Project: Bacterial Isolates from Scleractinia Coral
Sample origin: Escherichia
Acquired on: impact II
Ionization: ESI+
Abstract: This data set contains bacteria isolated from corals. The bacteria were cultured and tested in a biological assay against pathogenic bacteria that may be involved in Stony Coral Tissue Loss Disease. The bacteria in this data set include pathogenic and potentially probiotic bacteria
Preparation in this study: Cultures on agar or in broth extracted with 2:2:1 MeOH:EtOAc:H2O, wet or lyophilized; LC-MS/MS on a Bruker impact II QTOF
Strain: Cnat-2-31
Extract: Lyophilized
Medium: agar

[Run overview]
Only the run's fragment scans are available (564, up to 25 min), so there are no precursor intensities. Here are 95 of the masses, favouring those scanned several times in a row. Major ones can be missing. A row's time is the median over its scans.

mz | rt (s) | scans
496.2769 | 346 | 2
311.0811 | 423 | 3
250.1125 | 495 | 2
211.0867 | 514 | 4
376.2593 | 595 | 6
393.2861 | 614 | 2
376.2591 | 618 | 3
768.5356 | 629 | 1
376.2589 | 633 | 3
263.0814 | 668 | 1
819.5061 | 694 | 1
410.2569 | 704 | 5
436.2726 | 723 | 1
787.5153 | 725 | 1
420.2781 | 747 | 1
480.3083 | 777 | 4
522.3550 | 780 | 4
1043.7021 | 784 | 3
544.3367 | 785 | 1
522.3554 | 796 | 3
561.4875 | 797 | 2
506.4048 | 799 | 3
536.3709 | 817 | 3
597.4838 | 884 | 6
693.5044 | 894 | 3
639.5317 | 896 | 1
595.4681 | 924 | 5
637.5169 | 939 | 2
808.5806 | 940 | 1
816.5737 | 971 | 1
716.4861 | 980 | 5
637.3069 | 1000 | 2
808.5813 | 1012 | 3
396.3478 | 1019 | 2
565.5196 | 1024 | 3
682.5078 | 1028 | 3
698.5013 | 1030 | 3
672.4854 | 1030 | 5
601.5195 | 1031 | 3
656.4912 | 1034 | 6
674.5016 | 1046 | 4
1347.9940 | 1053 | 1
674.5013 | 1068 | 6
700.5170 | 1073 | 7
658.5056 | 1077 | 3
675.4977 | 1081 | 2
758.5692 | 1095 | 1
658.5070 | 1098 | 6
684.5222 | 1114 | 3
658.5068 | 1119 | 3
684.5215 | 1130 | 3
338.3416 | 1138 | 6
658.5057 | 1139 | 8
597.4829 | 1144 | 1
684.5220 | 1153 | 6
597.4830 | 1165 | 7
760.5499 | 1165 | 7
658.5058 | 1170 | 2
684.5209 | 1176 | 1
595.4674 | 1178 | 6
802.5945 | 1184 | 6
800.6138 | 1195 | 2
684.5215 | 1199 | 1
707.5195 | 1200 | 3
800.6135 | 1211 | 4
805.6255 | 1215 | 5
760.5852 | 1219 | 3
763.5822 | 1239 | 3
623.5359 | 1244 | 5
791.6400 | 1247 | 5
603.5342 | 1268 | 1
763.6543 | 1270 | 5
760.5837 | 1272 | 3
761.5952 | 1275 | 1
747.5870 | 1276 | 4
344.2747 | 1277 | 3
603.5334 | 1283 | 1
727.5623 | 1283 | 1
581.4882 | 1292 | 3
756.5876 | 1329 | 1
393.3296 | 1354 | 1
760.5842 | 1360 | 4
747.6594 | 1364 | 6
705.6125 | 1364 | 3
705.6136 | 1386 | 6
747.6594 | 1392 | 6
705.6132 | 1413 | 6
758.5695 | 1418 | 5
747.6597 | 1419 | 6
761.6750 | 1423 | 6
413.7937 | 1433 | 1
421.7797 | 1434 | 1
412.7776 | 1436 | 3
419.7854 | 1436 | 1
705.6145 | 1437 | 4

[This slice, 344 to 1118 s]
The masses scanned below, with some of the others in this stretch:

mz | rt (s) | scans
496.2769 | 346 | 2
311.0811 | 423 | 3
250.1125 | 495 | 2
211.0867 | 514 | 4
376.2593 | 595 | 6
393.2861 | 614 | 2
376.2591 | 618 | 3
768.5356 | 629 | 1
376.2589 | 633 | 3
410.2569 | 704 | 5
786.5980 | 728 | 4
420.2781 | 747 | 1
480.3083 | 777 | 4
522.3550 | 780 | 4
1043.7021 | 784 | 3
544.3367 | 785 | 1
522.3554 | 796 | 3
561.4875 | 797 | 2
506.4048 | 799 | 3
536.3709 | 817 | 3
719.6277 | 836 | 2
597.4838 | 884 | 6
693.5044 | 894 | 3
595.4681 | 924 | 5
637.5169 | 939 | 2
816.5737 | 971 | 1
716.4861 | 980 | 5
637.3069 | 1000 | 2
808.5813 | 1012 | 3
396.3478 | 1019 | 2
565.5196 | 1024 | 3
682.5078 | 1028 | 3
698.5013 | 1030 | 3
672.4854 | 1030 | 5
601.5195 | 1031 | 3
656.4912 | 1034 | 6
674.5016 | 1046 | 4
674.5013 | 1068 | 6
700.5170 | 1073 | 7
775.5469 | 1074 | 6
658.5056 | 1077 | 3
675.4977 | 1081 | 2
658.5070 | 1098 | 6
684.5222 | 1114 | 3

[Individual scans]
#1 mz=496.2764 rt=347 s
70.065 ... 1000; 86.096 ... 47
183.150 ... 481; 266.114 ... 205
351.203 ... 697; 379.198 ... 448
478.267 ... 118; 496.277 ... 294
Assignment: C23H38N5O7+; most likely C23H37N5O7 as [M+H]+. No structure assigned. Confidence 0.93. Likely class: Polypeptides.
Chance of each structure for C23H37N5O7 [M+H]+: CCC(C)C(NC(=O)C1CCCN1C(=O)CNC(=O)C1CCC(=O)N1)C(=O)NC(C(=O)O)C(C)C (in silico) (0.08); CC(C)CC(NC(=O)C1CCCN1C(=O)CNC(=O)C1CCC(=O)N1)C(=O)NC(C(=O)O)C(C)C (in silico) (0.06); none of these (0.86)
Annotated peaks: 70.065: C4H8N+; 86.096: C5H12N+; 183.150: C10H19N2O+; 266.114: C12H16N3O4+; 351.203: C17H27N4O4+; 379.198: C18H27N4O5+; 478.267: C23H36N5O6+ (loss of H2O); 496.277: C23H38N5O7+ precursor

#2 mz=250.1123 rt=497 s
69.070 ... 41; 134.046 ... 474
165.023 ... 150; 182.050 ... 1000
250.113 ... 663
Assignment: C11H16N5S+; most likely C11H15N5S as [M+H]+. No structure assigned. Confidence 0.97.
Chance of each structure for C11H15N5S [M+H]+: N-(3-methylbut-2-enyl)-2-methylsulfanyl-7H-purin-6-amine, CSc1nc(NCC=C(C)C)c2[nH]cnc2n1 (0.34); none of these (0.66)
Annotated peaks: 69.070: C5H9+; 134.046: C5H4N5+; 165.023: C6H5N4S+ (loss of C5H11N); 182.050: C6H8N5S+ (loss of C5H8); 250.113: C11H16N5S+ precursor

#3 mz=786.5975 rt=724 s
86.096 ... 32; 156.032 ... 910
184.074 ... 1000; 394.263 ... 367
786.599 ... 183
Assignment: Ion formula C44H85NO8P+; adduct and structure open. Confidence 0.92. Likely class: Glycerophospholipids.
Annotated peaks: 184.074: C5H15NO4P+; 394.263: C23H39O3P+•; 786.599: C44H85NO8P+ precursor

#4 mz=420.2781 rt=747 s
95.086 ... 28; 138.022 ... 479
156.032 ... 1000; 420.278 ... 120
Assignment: C21H42NO5S+; most likely C21H41NO5S as [M+H]+. No structure assigned. Confidence 0.98. Likely class: Fatty Acyls.
Chance of each structure for C21H41NO5S [M+H]+: CCCCCCCCC=CCCCCCCCC(=O)NCC(O)CS(=O)(=O)O (in silico) (0.14); none of these (0.86)
Annotated peaks: 138.022: C3H8NO3S+; 156.032: C3H10NO4S+; 420.278: C21H42NO5S+ precursor

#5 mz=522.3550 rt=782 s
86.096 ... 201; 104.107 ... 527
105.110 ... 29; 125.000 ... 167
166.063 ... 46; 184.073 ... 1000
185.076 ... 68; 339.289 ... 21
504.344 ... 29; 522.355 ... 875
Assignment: Level 3: LPC 18:1 | C26H52NO7P | [M+H]+.
Annotated peaks: 86.096: C5H12N+; 104.107: C5H14NO+; 125.000: C2H6O4P+; 166.063: C5H13NO3P+; 184.073: C5H15NO4P+; 522.355: C26H53NO7P+ precursor

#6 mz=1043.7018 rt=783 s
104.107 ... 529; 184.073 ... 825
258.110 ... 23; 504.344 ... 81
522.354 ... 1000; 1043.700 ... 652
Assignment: Comes out with scan 5, and the two masses fit one molecule, C26H52NO7P, as [M+H]+ there and [2M+H]+ here. So this ion is probably C52H105N2O14P2+.
Annotated peaks: 104.107: C5H14NO+; 184.073: C5H15NO4P+; 1043.700: C52H105N2O14P2+ precursor

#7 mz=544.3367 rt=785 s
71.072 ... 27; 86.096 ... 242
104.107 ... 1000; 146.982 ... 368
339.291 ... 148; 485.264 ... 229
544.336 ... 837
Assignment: Comes out with scan 5, and the two masses fit one molecule, C26H52NO7P, as [M+H]+ there and [M+Na]+ here. Lipid LPC 18:1 (C26H52NO7P, [M+Na]+), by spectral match. (lysophosphatidylcholine).
Annotated peaks: 86.096: C5H12N+; 104.107: C5H14NO+; 146.982: C2H5NaO4P+; 339.291: C21H39O3+; 485.264: C23H43NaO7P+ (loss of C3H9N); 544.336: C26H52NNaO7P+ precursor

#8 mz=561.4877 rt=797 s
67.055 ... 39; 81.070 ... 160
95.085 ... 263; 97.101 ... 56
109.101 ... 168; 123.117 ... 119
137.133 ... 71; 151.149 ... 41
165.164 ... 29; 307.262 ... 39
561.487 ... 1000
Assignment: Ion formula C36H65O4+; adduct and structure open. Confidence 1.00.
Annotated peaks: 67.055: C5H7+; 81.070: C6H9+; 95.085: C7H11+; 97.101: C7H13+; 109.101: C8H13+; 123.117: C9H15+; 137.133: C10H17+; 151.149: C11H19+; 165.164: C12H21+; 307.262: C20H35O2+; 561.487: C36H65O4+ precursor

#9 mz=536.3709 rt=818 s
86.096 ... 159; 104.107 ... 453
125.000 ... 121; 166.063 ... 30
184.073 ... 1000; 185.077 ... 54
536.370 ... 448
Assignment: [M+H]+ of LPC 19:1, C27H54NO7P (rule-based lipid annotation).
Annotated peaks: 86.096: C5H12N+; 104.107: C5H14NO+; 125.000: C2H6O4P+; 184.073: C5H15NO4P+; 536.370: C27H55NO7P+ precursor

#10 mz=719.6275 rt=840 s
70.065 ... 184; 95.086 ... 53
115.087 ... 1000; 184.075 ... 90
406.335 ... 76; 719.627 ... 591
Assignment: C44H83N2O5+; most likely C44H82N2O5 as [M+H]+. No structure assigned. Confidence 0.96. Likely class: Carboxylic acids and derivatives.
Chance of each structure for C44H82N2O5 [M+H]+: CCCCCCCCC=CC(CCCCCCCCC(=O)NC(CCCN)C(=O)O)OC(=O)CCCCCCCC=CCCCCCCCCC (0.22); CCCCCCCCC=CCCCCCCCC(CC(=O)NC(CCCN)C(=O)O)OC(=O)CCCCCCCC=CCCCCCCCCC (in silico) (0.03); none of these (0.75)
Annotated peaks: 70.065: C4H8N+; 95.086: C7H11+; 115.087: C5H11N2O+; 184.075: C12H10NO+; 719.627: C44H83N2O5+ precursor

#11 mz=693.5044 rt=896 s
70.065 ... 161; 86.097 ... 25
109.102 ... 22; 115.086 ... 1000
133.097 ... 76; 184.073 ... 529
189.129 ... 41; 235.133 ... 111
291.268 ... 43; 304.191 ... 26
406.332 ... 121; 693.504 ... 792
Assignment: Fragments with one fitting formula: 133.097 C5H13N2O2+, 115.086 C5H11N2O+, 70.065 C4H8N+. No formula scored well. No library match.

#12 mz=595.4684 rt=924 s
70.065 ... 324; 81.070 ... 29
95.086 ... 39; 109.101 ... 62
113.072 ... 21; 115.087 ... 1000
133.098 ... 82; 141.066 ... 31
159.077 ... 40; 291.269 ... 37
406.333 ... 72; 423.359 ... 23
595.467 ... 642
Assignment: C34H63N2O6+; most likely C34H62N2O6 as [M+H]+. No structure assigned. Confidence 0.81.
Annotated peaks: 70.065: C4H8N+; 109.101: C8H13+; 115.087: C5H11N2O+; 133.098: C5H13N2O2+; 406.333: C25H44NO3+; 595.467: C34H63N2O6+ precursor

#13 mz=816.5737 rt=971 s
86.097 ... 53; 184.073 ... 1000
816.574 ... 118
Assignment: Likely the lipid PC 36:3;O2 (C44H82NO10P, [M+H]+). Confidence 0.88.
Annotated peaks: 86.097: C5H12N+; 184.073: C5H15NO4P+; 816.574: C44H83NO10P+ precursor

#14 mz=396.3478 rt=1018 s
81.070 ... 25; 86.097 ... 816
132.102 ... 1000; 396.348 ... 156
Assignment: [M+H]+ of FA 18:1 amide of leucine, C24H45NO3. Confidence 0.99.
Annotated peaks: 86.097: C5H12N+; 132.102: C6H14NO2+; 396.348: C24H46NO3+ precursor

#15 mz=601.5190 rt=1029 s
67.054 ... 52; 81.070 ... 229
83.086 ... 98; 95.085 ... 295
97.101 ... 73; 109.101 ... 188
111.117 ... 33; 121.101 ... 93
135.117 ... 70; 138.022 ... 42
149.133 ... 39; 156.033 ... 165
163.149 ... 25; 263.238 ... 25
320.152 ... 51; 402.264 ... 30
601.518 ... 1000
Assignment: Fragments with one fitting formula: 163.149 C12H19+, 149.133 C11H17+, 135.117 C10H15+, 121.101 C9H13+, 111.117 C8H15+, 109.101 C8H13+, 97.101 C7H13+, 95.085 C7H11+, 83.086 C6H11+, 81.070 C6H9+, 67.054 C5H7+. No formula scored well. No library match.

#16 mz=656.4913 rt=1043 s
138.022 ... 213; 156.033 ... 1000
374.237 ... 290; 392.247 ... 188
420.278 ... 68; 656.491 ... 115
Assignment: Tentative composition C37H70NO6S+. Confidence 0.55.
Annotated peaks: 138.022: C3H8NO3S+; 156.033: C3H10NO4S+; 374.237: C19H36NO4S+; 392.247: C19H38NO5S+; 420.278: C21H42NO5S+; 656.491: C37H70NO6S+ precursor

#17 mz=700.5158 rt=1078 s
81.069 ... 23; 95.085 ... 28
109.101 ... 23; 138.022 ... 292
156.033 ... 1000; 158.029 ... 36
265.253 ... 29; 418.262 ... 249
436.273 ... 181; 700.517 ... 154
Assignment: Tentative composition C39H74NO7S+. Confidence 0.66.
Annotated peaks: 138.022: C3H8NO3S+; 156.033: C3H10NO4S+; 418.262: C21H40NO5S+; 436.273: C21H42NO6S+; 700.517: C39H74NO7S+ precursor

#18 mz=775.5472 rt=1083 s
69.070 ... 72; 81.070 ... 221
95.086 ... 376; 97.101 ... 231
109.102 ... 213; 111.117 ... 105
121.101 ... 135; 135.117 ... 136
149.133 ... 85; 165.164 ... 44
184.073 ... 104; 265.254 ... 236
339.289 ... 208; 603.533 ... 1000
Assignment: C42H80O10P+; most likely C42H79O10P as [M+H]+. No structure assigned. Confidence 0.97. Likely class: Glycerophospholipids.
Annotated peaks: 69.070: C5H9+; 81.070: C6H9+; 95.086: C7H11+; 97.101: C7H13+; 109.102: C8H13+; 111.117: C8H15+; 121.101: C9H13+; 135.117: C10H15+; 149.133: C11H17+; 165.164: C12H21+; 265.254: C18H33O+; 339.289: C21H39O3+; 603.533: C39H71O4+

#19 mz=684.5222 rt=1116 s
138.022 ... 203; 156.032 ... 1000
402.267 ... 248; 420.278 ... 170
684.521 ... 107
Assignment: C39H74NO6S+; most likely C39H73NO6S as [M+H]+. No structure assigned. Confidence 0.74.
Chance of each structure for C39H73NO6S [M+H]+: CCCCCCCCC=CCCCCCCCC(=O)NC(COC(=O)CCCCCCCC=CCCCCCCCC)CS(=O)(=O)O (in silico) (0.08); CCCCCCCCC=CCCCCCCCC(=O)N(CC(O)CS(=O)(=O)O)C(=O)CCCCCCCC=CCCCCCCCC (in silico) (0.03); none of these (0.89)
Annotated peaks: 138.022: C3H8NO3S+; 156.032: C3H10NO4S+; 402.267: C21H40NO4S+; 420.278: C21H42NO5S+; 684.521: C39H74NO6S+ precursor

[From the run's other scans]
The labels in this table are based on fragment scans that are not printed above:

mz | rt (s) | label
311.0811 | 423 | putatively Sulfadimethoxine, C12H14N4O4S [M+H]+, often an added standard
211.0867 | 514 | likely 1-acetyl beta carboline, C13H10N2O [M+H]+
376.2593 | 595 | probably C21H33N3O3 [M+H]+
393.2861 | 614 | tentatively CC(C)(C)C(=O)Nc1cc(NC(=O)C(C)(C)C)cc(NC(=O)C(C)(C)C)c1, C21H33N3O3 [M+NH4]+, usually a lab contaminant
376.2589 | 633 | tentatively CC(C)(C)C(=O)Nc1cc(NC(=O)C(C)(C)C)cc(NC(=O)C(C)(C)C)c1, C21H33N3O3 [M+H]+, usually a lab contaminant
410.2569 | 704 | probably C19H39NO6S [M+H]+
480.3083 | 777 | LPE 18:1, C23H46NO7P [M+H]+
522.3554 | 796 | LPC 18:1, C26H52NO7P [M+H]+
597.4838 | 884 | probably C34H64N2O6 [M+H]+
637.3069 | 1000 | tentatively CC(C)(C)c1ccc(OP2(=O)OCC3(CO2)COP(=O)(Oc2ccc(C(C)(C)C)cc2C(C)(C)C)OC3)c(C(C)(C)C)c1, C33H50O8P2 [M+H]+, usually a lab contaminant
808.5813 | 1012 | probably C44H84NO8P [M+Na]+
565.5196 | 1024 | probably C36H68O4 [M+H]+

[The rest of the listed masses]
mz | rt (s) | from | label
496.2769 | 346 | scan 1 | probably C23H37N5O7 [M+H]+
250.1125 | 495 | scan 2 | probably C11H15N5S [M+H]+
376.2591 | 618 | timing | probably [M+H]+ of the molecule that gives 393.2861 (C21H33N3O3), usually a lab contaminant
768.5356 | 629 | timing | probably [2M+NH4]+ of the molecule that gives 376.2589 (C21H33N3O3), usually a lab contaminant
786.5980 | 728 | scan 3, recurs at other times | C44H85NO8P+ (perhaps background, or a peak's tail)
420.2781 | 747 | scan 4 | probably C21H41NO5S [M+H]+
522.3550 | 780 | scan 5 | LPC 18:1, C26H52NO7P [M+H]+
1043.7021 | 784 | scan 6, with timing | probably [2M+H]+ of the molecule that gives 522.3550 (LPC 18:1)
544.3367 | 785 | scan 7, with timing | probably [M+Na]+ of the molecule that gives 522.3550 (LPC 18:1)
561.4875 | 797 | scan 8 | C36H65O4+
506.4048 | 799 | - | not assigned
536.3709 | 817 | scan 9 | LPC 19:1, C27H54NO7P [M+H]+
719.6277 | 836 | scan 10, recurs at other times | probably C44H82N2O5 [M+H]+ (perhaps background, or a peak's tail)
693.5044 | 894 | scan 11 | not assigned
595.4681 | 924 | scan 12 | probably C34H62N2O6 [M+H]+
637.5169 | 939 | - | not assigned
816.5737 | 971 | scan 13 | likely PC 36:3;O2, C44H82NO10P [M+H]+
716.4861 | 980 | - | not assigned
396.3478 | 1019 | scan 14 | FA 18:1 amide of leucine, C24H45NO3 [M+H]+
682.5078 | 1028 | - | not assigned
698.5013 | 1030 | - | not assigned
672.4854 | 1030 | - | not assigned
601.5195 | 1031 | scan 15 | not assigned
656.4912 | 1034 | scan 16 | tentatively C37H70NO6S+
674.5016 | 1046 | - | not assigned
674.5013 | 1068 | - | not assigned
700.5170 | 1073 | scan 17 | tentatively C39H74NO7S+
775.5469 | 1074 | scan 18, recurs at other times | probably C42H79O10P [M+H]+ (perhaps background, or a peak's tail)
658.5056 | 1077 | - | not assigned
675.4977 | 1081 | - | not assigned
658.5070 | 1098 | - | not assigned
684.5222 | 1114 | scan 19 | probably C39H73NO6S [M+H]+

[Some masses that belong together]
- At 614 s, 2 masses probably come from one molecule, tentatively CC(C)(C)C(=O)Nc1cc(NC(=O)C(C)(C)C)cc(NC(=O)C(C)(C)C)c1 (C21H33N3O3), usually a lab contaminant: 393.2861 [M+NH4]+ and 376.2591 [M+H]+.
- At 633 s, 2 masses probably come from one molecule, tentatively CC(C)(C)C(=O)Nc1cc(NC(=O)C(C)(C)C)cc(NC(=O)C(C)(C)C)c1 (C21H33N3O3), usually a lab contaminant: 376.2589 [M+H]+ and 768.5356 [2M+NH4]+.
- At 780 s, 3 masses probably come from one molecule, LPC 18:1 (C26H52NO7P): 522.3550 [M+H]+, 544.3367 [M+Na]+ and 1043.7021 [2M+H]+.